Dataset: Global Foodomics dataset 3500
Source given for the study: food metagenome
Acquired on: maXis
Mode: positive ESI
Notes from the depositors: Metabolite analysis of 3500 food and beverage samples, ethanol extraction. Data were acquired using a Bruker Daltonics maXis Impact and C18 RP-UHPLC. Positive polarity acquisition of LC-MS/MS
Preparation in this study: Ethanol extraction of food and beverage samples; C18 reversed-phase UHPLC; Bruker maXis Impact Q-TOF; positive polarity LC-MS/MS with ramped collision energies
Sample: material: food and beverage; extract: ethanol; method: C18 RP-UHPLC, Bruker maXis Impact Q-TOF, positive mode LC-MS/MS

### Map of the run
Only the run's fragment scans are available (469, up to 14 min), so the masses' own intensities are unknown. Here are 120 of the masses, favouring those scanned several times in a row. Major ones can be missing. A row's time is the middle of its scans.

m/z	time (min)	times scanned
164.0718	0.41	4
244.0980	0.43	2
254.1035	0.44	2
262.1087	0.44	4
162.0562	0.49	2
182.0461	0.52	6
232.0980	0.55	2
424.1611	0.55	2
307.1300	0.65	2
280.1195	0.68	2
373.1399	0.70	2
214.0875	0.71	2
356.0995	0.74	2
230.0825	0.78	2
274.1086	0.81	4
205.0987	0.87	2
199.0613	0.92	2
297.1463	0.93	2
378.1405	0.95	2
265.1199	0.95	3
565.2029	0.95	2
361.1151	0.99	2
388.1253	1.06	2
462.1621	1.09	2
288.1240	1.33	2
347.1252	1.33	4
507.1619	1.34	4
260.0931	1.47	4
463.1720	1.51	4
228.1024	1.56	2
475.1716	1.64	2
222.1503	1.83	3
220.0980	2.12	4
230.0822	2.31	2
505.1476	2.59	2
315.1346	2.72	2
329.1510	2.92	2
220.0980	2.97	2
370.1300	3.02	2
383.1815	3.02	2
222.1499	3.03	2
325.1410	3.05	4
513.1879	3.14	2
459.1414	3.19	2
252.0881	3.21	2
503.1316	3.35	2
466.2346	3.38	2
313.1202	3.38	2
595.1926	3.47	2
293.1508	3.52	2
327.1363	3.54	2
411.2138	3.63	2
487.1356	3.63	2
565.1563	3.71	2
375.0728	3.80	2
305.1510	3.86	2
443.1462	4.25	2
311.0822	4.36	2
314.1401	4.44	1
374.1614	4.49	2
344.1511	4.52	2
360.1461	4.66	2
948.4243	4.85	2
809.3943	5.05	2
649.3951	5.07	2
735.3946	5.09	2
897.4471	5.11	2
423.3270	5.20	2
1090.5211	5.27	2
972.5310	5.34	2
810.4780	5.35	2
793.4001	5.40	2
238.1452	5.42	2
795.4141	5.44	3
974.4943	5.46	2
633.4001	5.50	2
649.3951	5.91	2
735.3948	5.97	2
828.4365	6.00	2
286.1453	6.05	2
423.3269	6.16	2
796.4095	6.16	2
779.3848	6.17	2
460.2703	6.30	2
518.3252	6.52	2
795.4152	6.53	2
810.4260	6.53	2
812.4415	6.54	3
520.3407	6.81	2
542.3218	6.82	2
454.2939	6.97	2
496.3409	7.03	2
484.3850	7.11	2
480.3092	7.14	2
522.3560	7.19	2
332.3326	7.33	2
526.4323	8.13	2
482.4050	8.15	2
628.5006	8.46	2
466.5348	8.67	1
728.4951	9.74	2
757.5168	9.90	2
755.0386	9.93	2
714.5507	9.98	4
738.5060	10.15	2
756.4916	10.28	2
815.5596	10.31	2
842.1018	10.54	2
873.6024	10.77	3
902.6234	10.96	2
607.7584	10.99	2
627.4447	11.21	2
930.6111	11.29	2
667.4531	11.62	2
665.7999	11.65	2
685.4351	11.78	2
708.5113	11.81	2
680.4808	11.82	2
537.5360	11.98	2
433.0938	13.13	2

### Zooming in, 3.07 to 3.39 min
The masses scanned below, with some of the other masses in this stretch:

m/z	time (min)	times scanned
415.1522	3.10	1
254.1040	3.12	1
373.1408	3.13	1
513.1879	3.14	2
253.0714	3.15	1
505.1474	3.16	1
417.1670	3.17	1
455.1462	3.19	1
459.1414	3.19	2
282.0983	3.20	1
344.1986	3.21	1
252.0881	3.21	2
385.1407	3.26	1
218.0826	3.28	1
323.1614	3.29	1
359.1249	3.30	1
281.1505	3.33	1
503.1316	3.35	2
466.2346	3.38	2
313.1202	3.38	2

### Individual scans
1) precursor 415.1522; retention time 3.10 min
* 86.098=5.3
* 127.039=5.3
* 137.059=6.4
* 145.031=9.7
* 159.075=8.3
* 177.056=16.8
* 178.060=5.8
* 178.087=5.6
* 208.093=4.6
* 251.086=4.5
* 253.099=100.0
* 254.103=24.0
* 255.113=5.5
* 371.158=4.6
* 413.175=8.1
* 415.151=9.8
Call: Losses from the precursor: C6H10O5 to 253.099. Fragments with one fitting formula: 86.098 C5H12N+. No formula scored well. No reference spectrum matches.

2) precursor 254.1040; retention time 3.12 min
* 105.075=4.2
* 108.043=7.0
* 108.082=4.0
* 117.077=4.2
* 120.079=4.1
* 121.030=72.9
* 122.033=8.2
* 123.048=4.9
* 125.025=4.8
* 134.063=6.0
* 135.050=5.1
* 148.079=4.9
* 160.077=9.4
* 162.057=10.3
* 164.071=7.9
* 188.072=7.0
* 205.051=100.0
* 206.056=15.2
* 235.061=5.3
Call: Ranked ion formulas (unconfirmed): C12H16NO5+, score 0.68. Under C12H16NO5+: peaks explained: 205.051 C11H9O4+, 188.072 C11H10NO2+, 164.071 C9H10NO2+, 162.057 C9H8NO2+, 160.077 C10H10NO+, 125.025 C6H5O3+, 121.030 C7H5O2+. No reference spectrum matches.

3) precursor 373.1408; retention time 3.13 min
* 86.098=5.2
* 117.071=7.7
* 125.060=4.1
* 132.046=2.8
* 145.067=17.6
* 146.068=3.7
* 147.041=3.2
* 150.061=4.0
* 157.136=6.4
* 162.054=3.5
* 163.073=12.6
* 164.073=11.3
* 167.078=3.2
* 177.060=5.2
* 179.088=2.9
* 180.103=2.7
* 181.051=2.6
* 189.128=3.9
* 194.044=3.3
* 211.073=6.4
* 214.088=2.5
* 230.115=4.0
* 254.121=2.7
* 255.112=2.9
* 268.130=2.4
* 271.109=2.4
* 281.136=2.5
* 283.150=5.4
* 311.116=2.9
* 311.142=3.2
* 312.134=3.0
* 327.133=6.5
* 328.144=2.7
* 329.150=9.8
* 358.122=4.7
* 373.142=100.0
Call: Losses from the precursor: CO2 to 329.150. Fragments with one fitting formula: 86.098 C5H12N+. No formula scored well. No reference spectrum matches.

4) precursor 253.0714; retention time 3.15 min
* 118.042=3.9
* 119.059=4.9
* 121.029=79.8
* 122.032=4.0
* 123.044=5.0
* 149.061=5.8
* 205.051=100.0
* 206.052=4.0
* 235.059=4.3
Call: Tentative composition C12H13O6+. (p = 0.51).
Peak assignments: m/z 205.051 C11H9O4+ (loss of CH4O2); m/z 149.061 C9H9O2+; m/z 123.044 C7H7O2+; m/z 121.029 C7H5O2+

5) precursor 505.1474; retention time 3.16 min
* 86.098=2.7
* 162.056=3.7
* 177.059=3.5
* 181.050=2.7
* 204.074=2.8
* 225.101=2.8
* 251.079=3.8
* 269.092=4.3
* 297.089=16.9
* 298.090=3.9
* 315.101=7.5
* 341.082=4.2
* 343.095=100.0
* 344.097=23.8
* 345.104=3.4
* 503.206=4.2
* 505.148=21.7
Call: Likely formula C23H24N2O11 ([M+H]+, ion C23H25N2O11+). (p = 0.82).
Peak assignments: m/z 505.148 precursor; m/z 343.095 C17H15N2O6+; m/z 297.089 C16H13N2O4+; m/z 269.092 C15H13N2O3+
Candidates for C23H24N2O11 [M+H]+, with the chance of each: O=C(O)c1cc(C=CN2CCc3cc(OC4OC(CO)C(O)C(O)C4O)c(O)cc32)cc(C(=O)O)n1: 11%; O=C(O)c1cc(C=CN2c3cc(O)c(OC4OC(CO)C(O)C(O)C4O)cc3CC2C(=O)O)ccn1: 10%; something else: 79%

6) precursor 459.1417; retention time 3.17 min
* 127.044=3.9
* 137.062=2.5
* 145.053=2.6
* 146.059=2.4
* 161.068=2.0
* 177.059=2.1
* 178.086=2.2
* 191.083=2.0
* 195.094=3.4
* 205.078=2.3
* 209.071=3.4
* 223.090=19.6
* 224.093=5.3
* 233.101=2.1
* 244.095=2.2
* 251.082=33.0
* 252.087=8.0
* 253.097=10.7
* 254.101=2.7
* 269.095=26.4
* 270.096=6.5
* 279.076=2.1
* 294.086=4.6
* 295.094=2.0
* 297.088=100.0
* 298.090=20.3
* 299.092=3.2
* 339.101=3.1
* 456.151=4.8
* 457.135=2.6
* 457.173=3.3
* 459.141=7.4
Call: Likely formula C22H22N2O9 ([M+H]+, ion C22H23N2O9+). (p = 0.93).
Peak assignments: m/z 297.088 C16H13N2O4+; m/z 294.086 C10H16NO9+; m/z 269.095 C15H13N2O3+; m/z 253.097 C15H13N2O2+; m/z 251.082 C15H11N2O2+; m/z 223.090 C14H11N2O+
Candidates for C22H22N2O9 [M+H]+, with the chance of each: O=C(O)c1cc(C=Cn2ccc3cc(OC4OC(CO)C(O)C(O)C4O)c(O)cc32)ccn1: 35%; something else: 65%

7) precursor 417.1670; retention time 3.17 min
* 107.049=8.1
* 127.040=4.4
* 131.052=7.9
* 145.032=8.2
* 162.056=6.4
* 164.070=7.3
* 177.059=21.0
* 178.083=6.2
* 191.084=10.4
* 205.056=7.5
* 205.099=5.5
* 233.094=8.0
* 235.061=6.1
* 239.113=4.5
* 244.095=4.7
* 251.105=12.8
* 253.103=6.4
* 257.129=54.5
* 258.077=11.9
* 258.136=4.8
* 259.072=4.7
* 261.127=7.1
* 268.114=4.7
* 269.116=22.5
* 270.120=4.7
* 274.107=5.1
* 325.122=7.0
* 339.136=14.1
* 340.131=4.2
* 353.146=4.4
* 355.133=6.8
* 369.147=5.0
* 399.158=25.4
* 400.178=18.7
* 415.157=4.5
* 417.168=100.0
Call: Losses from the precursor: H2O to 399.158. Ranked ion formulas (unconfirmed): C21H25N2O7+, score 0.60. Top candidate: [M+H]+ of C21H24N2O7. Under C21H25N2O7+: fragments: 399.158 C21H23N2O6+, 369.147 C20H21N2O5+, 355.133 C19H19N2O5+, 339.136 C19H19N2O4+, 325.122 C18H17N2O4+, 268.114 C20H14N+, 259.072 C13H11N2O4+, 258.136 C12H20NO5+, 258.077 C14H12NO4+, 257.129 C15H17N2O2+, 251.105 C12H15N2O4+, 239.113 C9H19O7+, 235.061 C12H11O5+, 233.094 C12H13N2O3+, 205.099 C11H13N2O2+, 191.084 C10H11N2O2+, 164.070 C9H10NO2+, 162.056 C9H8NO2+, 131.052 C9H7O+, 127.040 C6H7O3+, 107.049 C7H7O+. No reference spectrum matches.

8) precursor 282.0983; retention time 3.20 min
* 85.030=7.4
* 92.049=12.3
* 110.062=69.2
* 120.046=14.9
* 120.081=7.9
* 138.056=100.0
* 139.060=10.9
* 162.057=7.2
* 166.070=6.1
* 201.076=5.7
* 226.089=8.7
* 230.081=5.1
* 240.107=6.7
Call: Tentative composition C13H16NO6+. (p = 0.70).
Peak assignments: m/z 201.076 C9H13O5+ (loss of C4H3NO); m/z 162.057 C9H8NO2+; m/z 138.056 C7H8NO2+; m/z 120.081 C8H10N+; m/z 120.046 C7H6NO+; m/z 110.062 C6H8NO+; m/z 92.049 C6H6N+; m/z 85.030 C4H5O2+

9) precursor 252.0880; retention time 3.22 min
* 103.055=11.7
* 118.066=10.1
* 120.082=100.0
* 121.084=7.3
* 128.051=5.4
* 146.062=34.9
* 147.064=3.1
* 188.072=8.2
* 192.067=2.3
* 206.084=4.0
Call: [M+H]+ of C12H13NO5; best candidate, uncertain: n-carboxyacetyl-d-phenylalanine, O=C(O)CC(=O)NC(Cc1ccccc1)C(=O)O. (p = 0.52).
Peak assignments: m/z 206.084 C11H12NO3+ (loss of CH2O2); m/z 188.072 C11H10NO2+ (loss of CH2O2 + H2O); m/z 146.062 C9H8NO+; m/z 128.051 C9H6N+; m/z 120.082 C8H10N+; m/z 118.066 C8H8N+; m/z 103.055 C8H7+
Candidates for C12H13NO5 [M+H]+, with the chance of each: n-carboxyacetyl-d-phenylalanine, O=C(O)CC(=O)NC(Cc1ccccc1)C(=O)O: 52%; something else: 48%

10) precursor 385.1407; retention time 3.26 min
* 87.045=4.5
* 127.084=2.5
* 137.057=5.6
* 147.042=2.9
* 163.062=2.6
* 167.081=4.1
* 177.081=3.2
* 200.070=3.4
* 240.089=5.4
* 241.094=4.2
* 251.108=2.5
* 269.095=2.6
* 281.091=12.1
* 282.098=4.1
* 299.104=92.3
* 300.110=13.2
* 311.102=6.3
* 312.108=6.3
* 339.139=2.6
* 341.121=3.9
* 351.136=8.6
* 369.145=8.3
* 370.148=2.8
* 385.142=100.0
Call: Ranked ion formulas (unconfirmed): C20H21N2O6+, score 0.86. Top candidate: [M+H]+ of C20H20N2O6. Under C20H21N2O6+: fragment formulas: 311.102 C17H15N2O4+, 299.104 C16H15N2O4+, 282.098 C13H16NO6+, 240.089 C11H14NO5+, 167.081 C8H11N2O2+, 137.057 C3H9N2O4+, 87.045 C4H7O2+. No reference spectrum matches.

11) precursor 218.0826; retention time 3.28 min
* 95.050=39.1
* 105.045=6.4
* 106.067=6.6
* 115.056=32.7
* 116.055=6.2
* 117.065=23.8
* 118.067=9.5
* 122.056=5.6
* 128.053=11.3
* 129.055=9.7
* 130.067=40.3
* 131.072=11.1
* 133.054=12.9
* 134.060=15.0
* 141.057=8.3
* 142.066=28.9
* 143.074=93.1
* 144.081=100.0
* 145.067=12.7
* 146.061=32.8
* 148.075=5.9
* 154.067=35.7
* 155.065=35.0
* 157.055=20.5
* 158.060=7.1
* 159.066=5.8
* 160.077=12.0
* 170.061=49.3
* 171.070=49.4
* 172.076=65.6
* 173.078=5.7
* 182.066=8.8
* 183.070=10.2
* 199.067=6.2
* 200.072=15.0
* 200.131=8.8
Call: Likely formula C12H11NO3 ([M+H]+, ion C12H12NO3+). (p = 0.95).
Peak assignments: m/z 200.072 C12H10NO2+ (loss of H2O); m/z 172.076 C11H10NO+ (loss of CH2O2); m/z 170.061 C11H8NO+ (loss of CH4O2); m/z 160.077 C10H10NO+ (loss of C2H2O2); m/z 154.067 C11H8N+ (loss of CH2O2 + H2O); m/z 146.061 C9H8NO+ (loss of C3H4O2); m/z 145.067 C10H9O+ (loss of C2H3NO2); m/z 144.081 C10H10N+ (loss of C2H2O3); m/z 142.066 C10H8N+ (loss of C2H4O3); m/z 141.057 C7H9O3+ (loss of C5H3N); m/z 134.060 C8H8NO+ (loss of C4H4O2); m/z 130.067 C9H8N+ (loss of C3H4O3); m/z 129.055 C6H9O3+ (loss of C6H3N); m/z 115.056 C9H7+; m/z 106.067 C7H8N+; m/z 95.050 C6H7O+

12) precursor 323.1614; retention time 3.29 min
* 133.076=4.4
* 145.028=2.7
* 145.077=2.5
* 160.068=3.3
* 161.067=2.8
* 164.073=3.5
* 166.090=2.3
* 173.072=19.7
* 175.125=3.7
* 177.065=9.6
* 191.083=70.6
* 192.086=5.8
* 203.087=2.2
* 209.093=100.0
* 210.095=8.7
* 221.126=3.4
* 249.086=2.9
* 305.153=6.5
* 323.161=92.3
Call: Tentative composition C16H23N2O5+. Another ion of the same compound would help confirm this. (p = 0.50).
Peak assignments: m/z 323.161 precursor; m/z 305.153 C16H21N2O4+ (loss of H2O); m/z 209.093 C10H13N2O3+; m/z 191.083 C10H11N2O2+; m/z 173.072 C10H9N2O+; m/z 133.076 C8H9N2+

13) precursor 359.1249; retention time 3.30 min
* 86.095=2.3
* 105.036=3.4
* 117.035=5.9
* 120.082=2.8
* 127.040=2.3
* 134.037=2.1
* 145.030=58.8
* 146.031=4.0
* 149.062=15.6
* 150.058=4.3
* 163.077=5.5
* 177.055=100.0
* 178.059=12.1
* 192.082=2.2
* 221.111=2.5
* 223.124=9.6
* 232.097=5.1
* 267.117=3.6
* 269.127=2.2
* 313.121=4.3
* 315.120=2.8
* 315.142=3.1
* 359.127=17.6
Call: Likely formula C18H18N2O6 ([M+H]+, ion C18H19N2O6+). (p = 0.83).
Peak assignments: m/z 359.127 precursor; m/z 313.121 C17H17N2O4+ (loss of CH2O2); m/z 232.097 C13H14NO3+; m/z 223.124 C15H15N2+; m/z 177.055 C10H9O3+; m/z 163.077 C10H11O2+; m/z 149.062 C9H9O2+; m/z 145.030 C9H5O2+; m/z 117.035 C8H5O+

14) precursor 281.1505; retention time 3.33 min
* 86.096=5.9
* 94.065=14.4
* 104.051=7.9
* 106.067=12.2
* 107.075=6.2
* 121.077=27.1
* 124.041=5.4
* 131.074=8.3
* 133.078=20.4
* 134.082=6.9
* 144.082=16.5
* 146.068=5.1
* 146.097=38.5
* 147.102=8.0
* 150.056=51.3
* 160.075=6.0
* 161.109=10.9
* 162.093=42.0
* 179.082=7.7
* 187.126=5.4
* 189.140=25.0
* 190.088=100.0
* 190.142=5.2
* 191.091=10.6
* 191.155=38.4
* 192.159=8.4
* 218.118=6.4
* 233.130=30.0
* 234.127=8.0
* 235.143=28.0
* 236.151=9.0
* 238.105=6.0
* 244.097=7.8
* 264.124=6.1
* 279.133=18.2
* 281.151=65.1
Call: Tentative composition C14H21N2O4+. (p = 0.59).
Peak assignments: m/z 281.151 precursor; m/z 264.124 C14H18NO4+ (loss of NH3); m/z 235.143 C13H19N2O2+ (loss of CH2O2); m/z 233.130 C13H17N2O2+ (loss of CH4O2); m/z 218.118 C13H16NO2+ (loss of CH5NO2); m/z 191.155 C12H19N2+ (loss of C2H2O4); m/z 190.088 C11H12NO2+ (loss of C3H9NO2); m/z 189.140 C12H17N2+ (loss of C2H4O4); m/z 187.126 C12H15N2+ (loss of C2H6O4); m/z 179.082 C9H11N2O2+; m/z 162.093 C10H12NO+; m/z 161.109 C10H13N2+; m/z 160.075 C10H10NO+; m/z 150.056 C8H8NO2+; m/z 146.097 C10H12N+; m/z 144.082 C10H10N+; m/z 133.078 C8H9N2+; m/z 124.041 C6H6NO2+; m/z 121.077 C7H9N2+; m/z 106.067 C7H8N+; m/z 104.051 C7H6N+; m/z 94.065 C6H8N+; m/z 86.096 C5H12N+

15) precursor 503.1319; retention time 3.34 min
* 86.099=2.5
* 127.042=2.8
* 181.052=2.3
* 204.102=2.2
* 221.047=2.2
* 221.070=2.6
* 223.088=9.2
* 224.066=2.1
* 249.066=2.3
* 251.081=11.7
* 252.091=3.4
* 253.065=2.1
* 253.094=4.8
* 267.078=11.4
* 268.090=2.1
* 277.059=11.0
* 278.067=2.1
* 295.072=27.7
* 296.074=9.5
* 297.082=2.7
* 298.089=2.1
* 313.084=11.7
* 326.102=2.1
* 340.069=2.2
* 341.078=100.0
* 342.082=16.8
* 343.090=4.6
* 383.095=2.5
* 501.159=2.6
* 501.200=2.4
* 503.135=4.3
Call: Likely formula C23H22N2O11 ([M+H]+, ion C23H23N2O11+). (p = 0.95).
Peak assignments: m/z 503.135 precursor; m/z 341.078 C17H13N2O6+; m/z 313.084 C16H13N2O5+; m/z 295.072 C16H11N2O4+; m/z 277.059 C10H13O9+; m/z 267.078 C15H11N2O3+; m/z 251.081 C15H11N2O2+; m/z 223.088 C14H11N2O+
Candidates for C23H22N2O11 [M+H]+, with the chance of each: O=C(O)c1cc(C=Cn2ccc3cc(OC4OC(CO)C(O)C(O)C4O)c(O)cc32)cc(C(=O)O)n1: 44%; something else: 56%

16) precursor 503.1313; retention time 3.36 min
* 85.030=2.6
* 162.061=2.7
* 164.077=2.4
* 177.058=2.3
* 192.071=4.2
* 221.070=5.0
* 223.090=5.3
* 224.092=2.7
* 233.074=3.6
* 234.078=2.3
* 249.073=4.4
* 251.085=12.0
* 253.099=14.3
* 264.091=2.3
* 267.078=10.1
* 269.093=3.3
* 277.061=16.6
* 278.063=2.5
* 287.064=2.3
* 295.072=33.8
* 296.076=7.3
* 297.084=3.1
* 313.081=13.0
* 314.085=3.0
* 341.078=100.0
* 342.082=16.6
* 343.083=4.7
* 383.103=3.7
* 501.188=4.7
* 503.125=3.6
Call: Likely formula C23H22N2O11 ([M+H]+, ion C23H23N2O11+). (p = 0.94).
Peak assignments: m/z 341.078 C17H13N2O6+; m/z 295.072 C16H11N2O4+; m/z 277.061 C16H9N2O3+; m/z 267.078 C15H11N2O3+; m/z 253.099 C15H13N2O2+; m/z 223.090 C14H11N2O+
Candidates for C23H22N2O11 [M+H]+, with the chance of each: O=C(O)c1cc(C=Cn2ccc3cc(OC4OC(CO)C(O)C(O)C4O)c(O)cc32)cc(C(=O)O)n1: 44%; something else: 56%

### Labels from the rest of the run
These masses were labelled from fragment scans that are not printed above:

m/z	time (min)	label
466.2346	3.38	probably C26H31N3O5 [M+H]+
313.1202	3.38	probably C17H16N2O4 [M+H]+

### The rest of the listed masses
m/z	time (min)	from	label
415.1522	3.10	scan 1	unlabelled
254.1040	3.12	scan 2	unlabelled
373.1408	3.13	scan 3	unlabelled
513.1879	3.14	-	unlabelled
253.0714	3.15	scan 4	tentatively C12H13O6+
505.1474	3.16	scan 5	probably C23H24N2O11 [M+H]+
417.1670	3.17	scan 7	unlabelled
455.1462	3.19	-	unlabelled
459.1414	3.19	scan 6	probably C22H22N2O9 [M+H]+
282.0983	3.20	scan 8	tentatively C13H16NO6+
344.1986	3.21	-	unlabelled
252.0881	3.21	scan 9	tentatively n-carboxyacetyl-d-phenylalanine, C12H13NO5 [M+H]+
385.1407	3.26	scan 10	unlabelled
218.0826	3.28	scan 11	probably C12H11NO3 [M+H]+
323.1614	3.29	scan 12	tentatively C16H23N2O5+
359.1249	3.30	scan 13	probably C18H18N2O6 [M+H]+
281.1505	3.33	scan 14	tentatively C14H21N2O4+
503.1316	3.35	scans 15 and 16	probably C23H22N2O11 [M+H]+